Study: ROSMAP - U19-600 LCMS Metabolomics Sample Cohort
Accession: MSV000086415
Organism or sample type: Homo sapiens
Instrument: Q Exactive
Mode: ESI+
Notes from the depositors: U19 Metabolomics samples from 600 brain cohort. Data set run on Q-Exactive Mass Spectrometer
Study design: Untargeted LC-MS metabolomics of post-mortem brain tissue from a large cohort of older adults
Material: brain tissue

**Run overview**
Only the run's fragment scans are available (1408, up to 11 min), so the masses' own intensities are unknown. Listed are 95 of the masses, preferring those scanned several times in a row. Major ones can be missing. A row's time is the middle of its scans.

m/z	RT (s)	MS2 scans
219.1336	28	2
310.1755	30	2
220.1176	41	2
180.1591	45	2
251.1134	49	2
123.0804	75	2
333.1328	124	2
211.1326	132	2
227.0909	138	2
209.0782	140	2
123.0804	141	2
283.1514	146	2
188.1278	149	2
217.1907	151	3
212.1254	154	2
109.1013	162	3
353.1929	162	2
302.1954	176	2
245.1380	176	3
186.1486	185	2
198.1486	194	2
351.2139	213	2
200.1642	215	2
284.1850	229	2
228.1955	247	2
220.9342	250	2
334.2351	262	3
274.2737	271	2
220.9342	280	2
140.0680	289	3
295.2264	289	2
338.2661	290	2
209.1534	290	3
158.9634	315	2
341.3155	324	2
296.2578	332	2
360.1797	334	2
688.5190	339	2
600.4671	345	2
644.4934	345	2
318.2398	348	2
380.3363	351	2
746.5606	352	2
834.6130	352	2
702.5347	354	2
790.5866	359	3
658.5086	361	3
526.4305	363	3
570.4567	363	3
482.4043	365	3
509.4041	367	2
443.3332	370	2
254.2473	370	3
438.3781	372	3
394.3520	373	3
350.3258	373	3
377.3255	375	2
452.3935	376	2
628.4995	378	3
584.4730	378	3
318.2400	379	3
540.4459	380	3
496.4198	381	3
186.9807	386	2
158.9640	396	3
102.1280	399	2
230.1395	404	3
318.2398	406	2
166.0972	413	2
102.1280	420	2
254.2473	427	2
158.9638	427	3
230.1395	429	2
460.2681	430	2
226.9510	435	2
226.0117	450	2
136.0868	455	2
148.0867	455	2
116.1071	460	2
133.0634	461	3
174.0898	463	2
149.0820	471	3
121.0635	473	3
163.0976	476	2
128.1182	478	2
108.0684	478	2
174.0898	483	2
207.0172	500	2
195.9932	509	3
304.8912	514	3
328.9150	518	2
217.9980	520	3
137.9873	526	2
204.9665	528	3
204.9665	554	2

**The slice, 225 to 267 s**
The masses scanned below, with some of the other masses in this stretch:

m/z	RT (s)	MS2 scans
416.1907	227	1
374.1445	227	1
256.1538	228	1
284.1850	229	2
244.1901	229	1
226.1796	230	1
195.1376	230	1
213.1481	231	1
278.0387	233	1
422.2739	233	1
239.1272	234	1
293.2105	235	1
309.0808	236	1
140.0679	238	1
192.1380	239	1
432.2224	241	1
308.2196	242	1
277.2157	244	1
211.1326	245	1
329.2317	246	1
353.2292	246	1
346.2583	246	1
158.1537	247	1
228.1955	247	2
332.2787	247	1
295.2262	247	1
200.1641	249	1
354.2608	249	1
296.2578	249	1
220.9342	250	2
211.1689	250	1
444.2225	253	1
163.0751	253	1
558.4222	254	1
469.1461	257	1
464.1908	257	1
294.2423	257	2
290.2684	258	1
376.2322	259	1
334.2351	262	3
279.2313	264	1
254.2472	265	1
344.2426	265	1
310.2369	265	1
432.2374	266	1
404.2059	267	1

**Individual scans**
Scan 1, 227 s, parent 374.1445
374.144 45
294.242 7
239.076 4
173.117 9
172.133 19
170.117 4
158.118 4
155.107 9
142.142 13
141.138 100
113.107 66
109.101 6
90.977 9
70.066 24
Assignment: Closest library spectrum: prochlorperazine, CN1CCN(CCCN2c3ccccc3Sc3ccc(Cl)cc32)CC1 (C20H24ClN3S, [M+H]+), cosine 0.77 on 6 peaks; too weak to name it. Small ions: 173.117 C9H17O3+, 172.133 C9H18NO2+, 155.107 C9H15O2+, 141.138 C8H17N2+, 113.107 C6H13N2+, 109.101 C8H13+.

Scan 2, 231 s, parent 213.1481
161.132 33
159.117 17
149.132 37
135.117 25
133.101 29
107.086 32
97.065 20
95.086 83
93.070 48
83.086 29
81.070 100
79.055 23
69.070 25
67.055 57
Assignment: The ion is C12H21O3+.
Structure candidates for C12H22O4 [M+H-H2O]+, most likely first:
- 0.13 Dodecanedioic acid, O=C(O)CCCCCCCCCCC(=O)O
- 0.87 something else
Peaks:
- 67.055 C5H7+ (C7H14O3 lost)
- 69.070 C5H9+ (C7H12O3 lost)
- 79.055 C6H7+ (C6H14O3 lost)
- 81.070 C6H9+ (C6H12O3 lost)
- 83.086 C6H11+ (C6H10O3 lost)
- 93.070 C7H9+ (C5H12O3 lost)
- 95.086 C7H11+ (C5H10O3 lost)
- 97.065 C6H9O+ (C6H12O2 lost)
- 107.086 C8H11+ (C4H10O3 lost)
- 133.101 C10H13+
- 135.117 C10H15+ (C2H6O3 lost)
- 149.132 C11H17+ (CH2O2 + H2O lost)
- 159.117 C12H15+ (3 H2O lost)

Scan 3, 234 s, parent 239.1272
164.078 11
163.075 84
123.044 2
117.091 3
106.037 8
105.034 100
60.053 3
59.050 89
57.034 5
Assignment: Likely formula C13H18O4 ([M+H]+, ion C13H19O4+). Likely class: Benzene and substituted derivatives.
Structure candidates for C13H18O4 [M+H]+, most likely first:
- 0.05 1-(1-hydroxypropan-2-yloxy)propan-2-yl benzoate, CC(CO)OCC(C)OC(=O)c1ccccc1
- 0.04 3-(3-hydroxypropoxy)propyl benzoate, O=C(OCCCOCCCO)c1ccccc1
- 0.03 1-(2-hydroxypropoxy)propan-2-yl benzoate, CC(O)COCC(C)OC(=O)c1ccccc1
- 0.88 something else
Peaks:
- 57.034 C3H5O+ (C10H14O3 lost)
- 59.050 C3H7O+ (C10H12O3 lost)
- 105.034 C7H5O+ (C6H14O3 lost)
- 163.075 C10H11O2+ (C3H8O2 lost)

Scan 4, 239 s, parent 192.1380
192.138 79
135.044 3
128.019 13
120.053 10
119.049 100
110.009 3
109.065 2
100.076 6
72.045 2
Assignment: The ion is C12H18NO+. Likely class: Benzene and substituted derivatives.
Peaks:
- 100.076 C5H10NO+ (C7H8 lost)
- 119.049 C8H7O+ (C4H11N lost)
- 192.138 C12H18NO+ (precursor)

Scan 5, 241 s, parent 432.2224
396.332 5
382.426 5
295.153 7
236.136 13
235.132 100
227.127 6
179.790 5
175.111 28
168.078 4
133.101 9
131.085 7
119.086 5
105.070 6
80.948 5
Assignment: Likely formula C20H30O9 ([M+NH4]+, ion C20H34NO9+). Likely class: Carboxylic acids and derivatives.
Peaks:
- 105.070 C8H9+
- 119.086 C9H11+
- 131.085 C10H11+
- 133.101 C10H13+
- 175.111 C12H15O+
- 227.127 C12H19O4+
- 235.132 C14H19O3+ (C6H15NO6 lost)
- 295.153 C16H23O5+ (C4H11NO4 lost)

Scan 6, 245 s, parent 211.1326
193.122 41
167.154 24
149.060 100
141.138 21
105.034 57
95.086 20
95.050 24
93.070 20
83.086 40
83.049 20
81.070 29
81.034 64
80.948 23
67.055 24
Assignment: The ion is C12H19O3+.
Peaks:
- 67.055 C5H7+ (C7H12O3 lost)
- 81.034 C5H5O+ (C7H14O2 lost)
- 81.070 C6H9+ (C6H10O3 lost)
- 83.049 C5H7O+ (C7H12O2 lost)
- 83.086 C6H11+ (C6H8O3 lost)
- 93.070 C7H9+ (C5H10O3 lost)
- 95.050 C6H7O+ (C6H12O2 lost)
- 95.086 C7H11+ (C5H8O3 lost)
- 105.034 C7H5O+
- 149.060 C9H9O2+
- 193.122 C12H17O2+ (H2O lost)

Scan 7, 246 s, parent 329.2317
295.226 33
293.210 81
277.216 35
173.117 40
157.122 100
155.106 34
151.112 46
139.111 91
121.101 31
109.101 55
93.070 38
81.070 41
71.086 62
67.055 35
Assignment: Likely formula C18H32O5 ([M+H]+, ion C18H33O5+).
Peaks:
- 67.055 C5H7+
- 71.086 C5H11+
- 81.070 C6H9+
- 93.070 C7H9+
- 109.101 C8H13+
- 121.101 C9H13+
- 139.111 C9H15O+ (C9H18O4 lost)
- 151.112 C10H15O+ (C8H18O4 lost)
- 155.106 C9H15O2+ (C9H18O3 lost)
- 157.122 C9H17O2+ (C9H16O3 lost)
- 173.117 C9H17O3+ (C9H16O2 lost)
- 293.210 C18H29O3+ (2 H2O lost)

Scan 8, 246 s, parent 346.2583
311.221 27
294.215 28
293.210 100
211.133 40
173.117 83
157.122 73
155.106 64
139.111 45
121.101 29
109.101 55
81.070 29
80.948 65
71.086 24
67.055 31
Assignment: Appears at about the same time as scan 7, and together they fit one molecule, C18H32O5, as [M+H]+ there and [M+NH4]+ here. That would make the ion C18H36NO5+.
Peaks:
- 67.055 C5H7+
- 71.086 C5H11+
- 81.070 C6H9+
- 109.101 C8H13+
- 121.101 C9H13+
- 139.111 C9H15O+
- 155.106 C9H15O2+ (C9H21NO3 lost)
- 157.122 C9H17O2+ (C9H19NO3 lost)
- 173.117 C9H17O3+ (C9H19NO2 lost)
- 293.210 C18H29O3+ (2 H2O + NH3 lost)
- 311.221 C18H31O4+ (H2O + NH3 lost)

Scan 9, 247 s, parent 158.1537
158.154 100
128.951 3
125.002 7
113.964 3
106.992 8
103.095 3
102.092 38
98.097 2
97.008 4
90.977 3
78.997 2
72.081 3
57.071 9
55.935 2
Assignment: The ion is C9H20NO+.
Peaks:
- 57.071 C4H9+ (C5H11NO lost)
- 72.081 C4H10N+ (C5H10O lost)
- 98.097 C6H12N+ (C3H8O lost)
- 102.092 C5H12NO+ (C4H8 lost)
- 158.154 C9H20NO+ (precursor)

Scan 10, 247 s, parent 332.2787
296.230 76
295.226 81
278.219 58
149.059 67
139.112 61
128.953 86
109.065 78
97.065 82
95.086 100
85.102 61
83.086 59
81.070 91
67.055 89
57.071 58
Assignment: The ion is C18H38NO4+.
Peaks:
- 57.071 C4H9+
- 67.055 C5H7+
- 81.070 C6H9+
- 83.086 C6H11+
- 85.102 C6H13+
- 95.086 C7H11+
- 97.065 C6H9O+
- 109.065 C7H9O+
- 139.112 C9H15O+

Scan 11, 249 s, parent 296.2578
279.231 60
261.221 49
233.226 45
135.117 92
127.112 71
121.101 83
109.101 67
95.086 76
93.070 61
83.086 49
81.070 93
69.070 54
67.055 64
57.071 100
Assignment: The ion is C18H34NO2+.
Peaks:
- 57.071 C4H9+
- 67.055 C5H7+
- 69.070 C5H9+
- 81.070 C6H9+
- 83.086 C6H11+
- 93.070 C7H9+
- 95.086 C7H11+
- 109.101 C8H13+ (C10H21NO2 lost)
- 121.101 C9H13+ (C9H21NO2 lost)
- 127.112 C8H15O+ (C10H19NO lost)
- 135.117 C10H15+ (C8H19NO2 lost)
- 233.226 C17H29+ (CH5NO2 lost)
- 261.221 C18H29O+ (H2O + NH3 lost)
- 279.231 C18H31O2+ (NH3 lost)

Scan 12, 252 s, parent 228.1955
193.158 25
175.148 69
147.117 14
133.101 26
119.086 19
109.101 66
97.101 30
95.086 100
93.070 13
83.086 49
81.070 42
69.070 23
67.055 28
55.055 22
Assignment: The ion is C13H26NO2+. Likely class: Fatty Acyls.
Peaks:
- 55.055 C4H7+ (C9H19NO2 lost)
- 67.055 C5H7+ (C8H19NO2 lost)
- 69.070 C5H9+ (C8H17NO2 lost)
- 81.070 C6H9+ (C7H17NO2 lost)
- 83.086 C6H11+ (C7H15NO2 lost)
- 93.070 C7H9+
- 95.086 C7H11+ (C6H15NO2 lost)
- 97.101 C7H13+ (C6H13NO2 lost)
- 109.101 C8H13+ (C5H13NO2 lost)
- 119.086 C9H11+
- 133.101 C10H13+
- 147.117 C11H15+
- 175.148 C13H19+ (2 H2O + NH3 lost)
- 193.158 C13H21O+ (H2O + NH3 lost)

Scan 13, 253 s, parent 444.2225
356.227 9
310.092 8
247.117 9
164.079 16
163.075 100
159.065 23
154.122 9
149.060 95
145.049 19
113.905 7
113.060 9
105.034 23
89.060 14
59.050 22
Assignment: Likely formula C21H30O9 ([M+NH4]+, ion C21H34NO9+). Likely class: Benzene and substituted derivatives.
Peaks:
- 59.050 C3H7O+
- 89.060 C4H9O2+
- 105.034 C7H5O+
- 113.060 C6H9O2+
- 145.049 C6H9O4+
- 149.060 C9H9O2+
- 154.122 C9H16NO+
- 159.065 C7H11O4+
- 163.075 C10H11O2+
- 247.117 C11H19O6+ (C10H15NO3 lost)

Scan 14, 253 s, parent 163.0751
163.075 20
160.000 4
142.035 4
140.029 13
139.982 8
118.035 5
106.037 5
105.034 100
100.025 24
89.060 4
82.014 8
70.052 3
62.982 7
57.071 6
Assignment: The ion is C10H11O2+.
Structure candidates, most likely first:
- 0.05 3-hydroxypropyl benzoate, O=C(OCCCO)c1ccccc1 as [M+H-H2O]+
- 0.05 Benzoylacetone, CC(=O)CC(=O)c1ccccc1 as [M+H]+
- 0.04 Allyl benzoate, C=CCOC(=O)c1ccccc1 as [M+H]+
- 0.86 something else
Peaks:
- 105.034 C7H5O+ (C3H6O lost)
- 163.075 C10H11O2+ (precursor)

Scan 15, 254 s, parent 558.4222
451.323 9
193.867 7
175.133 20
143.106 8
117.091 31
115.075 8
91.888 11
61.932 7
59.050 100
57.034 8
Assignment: Best structure, with high confidence: PPG (9), CC(O)COC(C)COC(C)COC(C)COC(C)COC(C)COC(C)COC(C)COC(C)CO (C27H56O10, [M+NH4]+). Likely class: Organooxygen compounds.
Structure candidates for C27H56O10 [M+NH4]+, most likely first:
- 0.95 PPG (9), CC(O)COC(C)COC(C)COC(C)COC(C)COC(C)COC(C)COC(C)COC(C)CO
- 0.05 something else
Peaks:
- 57.034 C3H5O+
- 59.050 C3H7O+
- 115.075 C6H11O2+
- 117.091 C6H13O2+
- 143.106 C8H15O2+
- 175.133 C9H19O3+

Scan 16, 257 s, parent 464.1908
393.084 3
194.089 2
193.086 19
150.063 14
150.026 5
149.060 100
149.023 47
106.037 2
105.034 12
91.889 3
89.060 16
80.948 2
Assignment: Likely formula C23H26O9 ([M+NH4]+, ion C23H30NO9+). Likely class: Benzene and substituted derivatives.
Structure candidates for C23H26O9 [M+NH4]+, most likely first:
- 0.23 O=C(OCCOCCOC(=O)c1ccccc1C(=O)OCCOCCO)c1ccccc1 (in silico)
- 0.77 something else
Peaks:
- 89.060 C4H9O2+
- 105.034 C7H5O+
- 149.023 C8H5O3+
- 149.060 C9H9O2+
- 193.086 C11H13O3+

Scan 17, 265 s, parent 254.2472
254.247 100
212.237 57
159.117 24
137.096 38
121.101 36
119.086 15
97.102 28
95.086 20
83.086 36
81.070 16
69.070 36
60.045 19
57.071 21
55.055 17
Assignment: The ion is C16H32NO+.
Peaks:
- 55.055 C4H7+ (C12H25NO lost)
- 57.071 C4H9+ (C12H23NO lost)
- 60.045 C2H6NO+ (C14H26 lost)
- 69.070 C5H9+ (C11H23NO lost)
- 81.070 C6H9+ (C10H23NO lost)
- 83.086 C6H11+ (C10H21NO lost)
- 95.086 C7H11+ (C9H21NO lost)
- 97.102 C7H13+ (C9H19NO lost)
- 119.086 C9H11+
- 121.101 C9H13+
- 137.096 C9H13O+
- 212.237 C14H30N+ (C2H2O lost)
- 254.247 C16H32NO+ (precursor)

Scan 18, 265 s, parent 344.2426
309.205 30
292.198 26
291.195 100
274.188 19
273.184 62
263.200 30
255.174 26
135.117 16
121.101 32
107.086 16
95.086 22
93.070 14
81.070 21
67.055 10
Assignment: Likely formula C18H30O5 ([M+NH4]+, ion C18H34NO5+).
Peaks:
- 67.055 C5H7+
- 81.070 C6H9+
- 93.070 C7H9+
- 95.086 C7H11+
- 107.086 C8H11+
- 121.101 C9H13+
- 135.117 C10H15+
- 255.174 C18H23O+
- 263.200 C17H27O2+
- 273.184 C18H25O2+
- 291.195 C18H27O3+ (2 H2O + NH3 lost)
- 309.205 C18H29O4+ (H2O + NH3 lost)

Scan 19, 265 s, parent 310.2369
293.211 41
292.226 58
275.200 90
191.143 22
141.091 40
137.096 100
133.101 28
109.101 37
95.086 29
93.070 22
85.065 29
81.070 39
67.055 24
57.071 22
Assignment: The ion is C18H32NO3+.
Peaks:
- 57.071 C4H9+
- 67.055 C5H7+
- 81.070 C6H9+
- 85.065 C5H9O+
- 93.070 C7H9+
- 95.086 C7H11+
- 109.101 C8H13+
- 133.101 C10H13+ (C8H19NO3 lost)
- 137.096 C9H13O+ (C9H19NO2 lost)
- 141.091 C8H13O2+ (C10H19NO lost)
- 191.143 C13H19O+ (C5H13NO2 lost)
- 275.200 C18H27O2+ (H2O + NH3 lost)
- 292.226 C18H30NO2+ (H2O lost)
- 293.211 C18H29O3+ (NH3 lost)

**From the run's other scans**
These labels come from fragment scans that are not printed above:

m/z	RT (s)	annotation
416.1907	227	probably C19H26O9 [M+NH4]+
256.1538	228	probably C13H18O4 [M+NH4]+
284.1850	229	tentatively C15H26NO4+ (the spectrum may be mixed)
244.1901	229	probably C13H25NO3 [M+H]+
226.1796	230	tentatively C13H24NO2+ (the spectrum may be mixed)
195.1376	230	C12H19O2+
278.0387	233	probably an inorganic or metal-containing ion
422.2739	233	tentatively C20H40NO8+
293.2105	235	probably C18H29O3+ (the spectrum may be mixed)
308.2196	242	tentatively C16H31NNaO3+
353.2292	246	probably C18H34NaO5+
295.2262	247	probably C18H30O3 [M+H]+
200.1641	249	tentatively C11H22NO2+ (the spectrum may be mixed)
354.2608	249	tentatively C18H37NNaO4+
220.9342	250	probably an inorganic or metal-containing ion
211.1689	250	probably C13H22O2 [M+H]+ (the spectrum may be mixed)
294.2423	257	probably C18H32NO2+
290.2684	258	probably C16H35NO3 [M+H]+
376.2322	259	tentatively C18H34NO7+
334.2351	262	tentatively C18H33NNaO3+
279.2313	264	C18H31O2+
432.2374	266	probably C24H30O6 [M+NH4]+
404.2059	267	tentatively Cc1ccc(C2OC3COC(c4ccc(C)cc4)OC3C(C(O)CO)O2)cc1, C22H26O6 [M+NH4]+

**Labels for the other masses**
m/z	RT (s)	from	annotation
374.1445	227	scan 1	no label
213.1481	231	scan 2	C12H21O3+
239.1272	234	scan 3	probably C13H18O4 [M+H]+
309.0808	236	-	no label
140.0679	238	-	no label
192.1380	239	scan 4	C12H18NO+
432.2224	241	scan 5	probably C20H30O9 [M+NH4]+
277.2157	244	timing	probably [M+H-H2O]+ of the molecule that gives 295.2262 (C18H30O3)
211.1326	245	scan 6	C12H19O3+
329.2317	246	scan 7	probably C18H32O5 [M+H]+
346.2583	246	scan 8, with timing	probably [M+NH4]+ of the molecule that gives 329.2317 (C18H32O5)
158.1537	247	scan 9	C9H20NO+
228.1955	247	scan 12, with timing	probably [M+NH4]+ of the molecule that gives 211.1689 (C13H22O2)
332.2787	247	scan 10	C18H38NO4+
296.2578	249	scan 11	C18H34NO2+
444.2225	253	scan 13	probably C21H30O9 [M+NH4]+
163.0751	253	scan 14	C10H11O2+
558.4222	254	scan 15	PPG (9), C27H56O10 [M+NH4]+, usually a lab contaminant
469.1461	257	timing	probably [M+Na]+ of the molecule that gives 464.1908 (C23H26O9)
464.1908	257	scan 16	probably C23H26O9 [M+NH4]+
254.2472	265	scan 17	C16H32NO+
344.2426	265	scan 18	probably C18H30O5 [M+NH4]+
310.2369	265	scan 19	C18H32NO3+

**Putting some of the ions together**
- At 246 s, 2 masses probably come from one molecule, C18H32O5: 329.2317 [M+H]+ and 346.2583 [M+NH4]+.
- At 247 s, 2 masses probably come from one molecule, C18H30O3: 295.2262 [M+H]+ and 277.2157 [M+H-H2O]+.
- At 250 s, 2 masses probably come from one molecule, C13H22O2: 211.1689 [M+H]+ and 228.1955 [M+NH4]+.
- At 257 s, 2 masses probably come from one molecule, C23H26O9: 464.1908 [M+NH4]+ and 469.1461 [M+Na]+.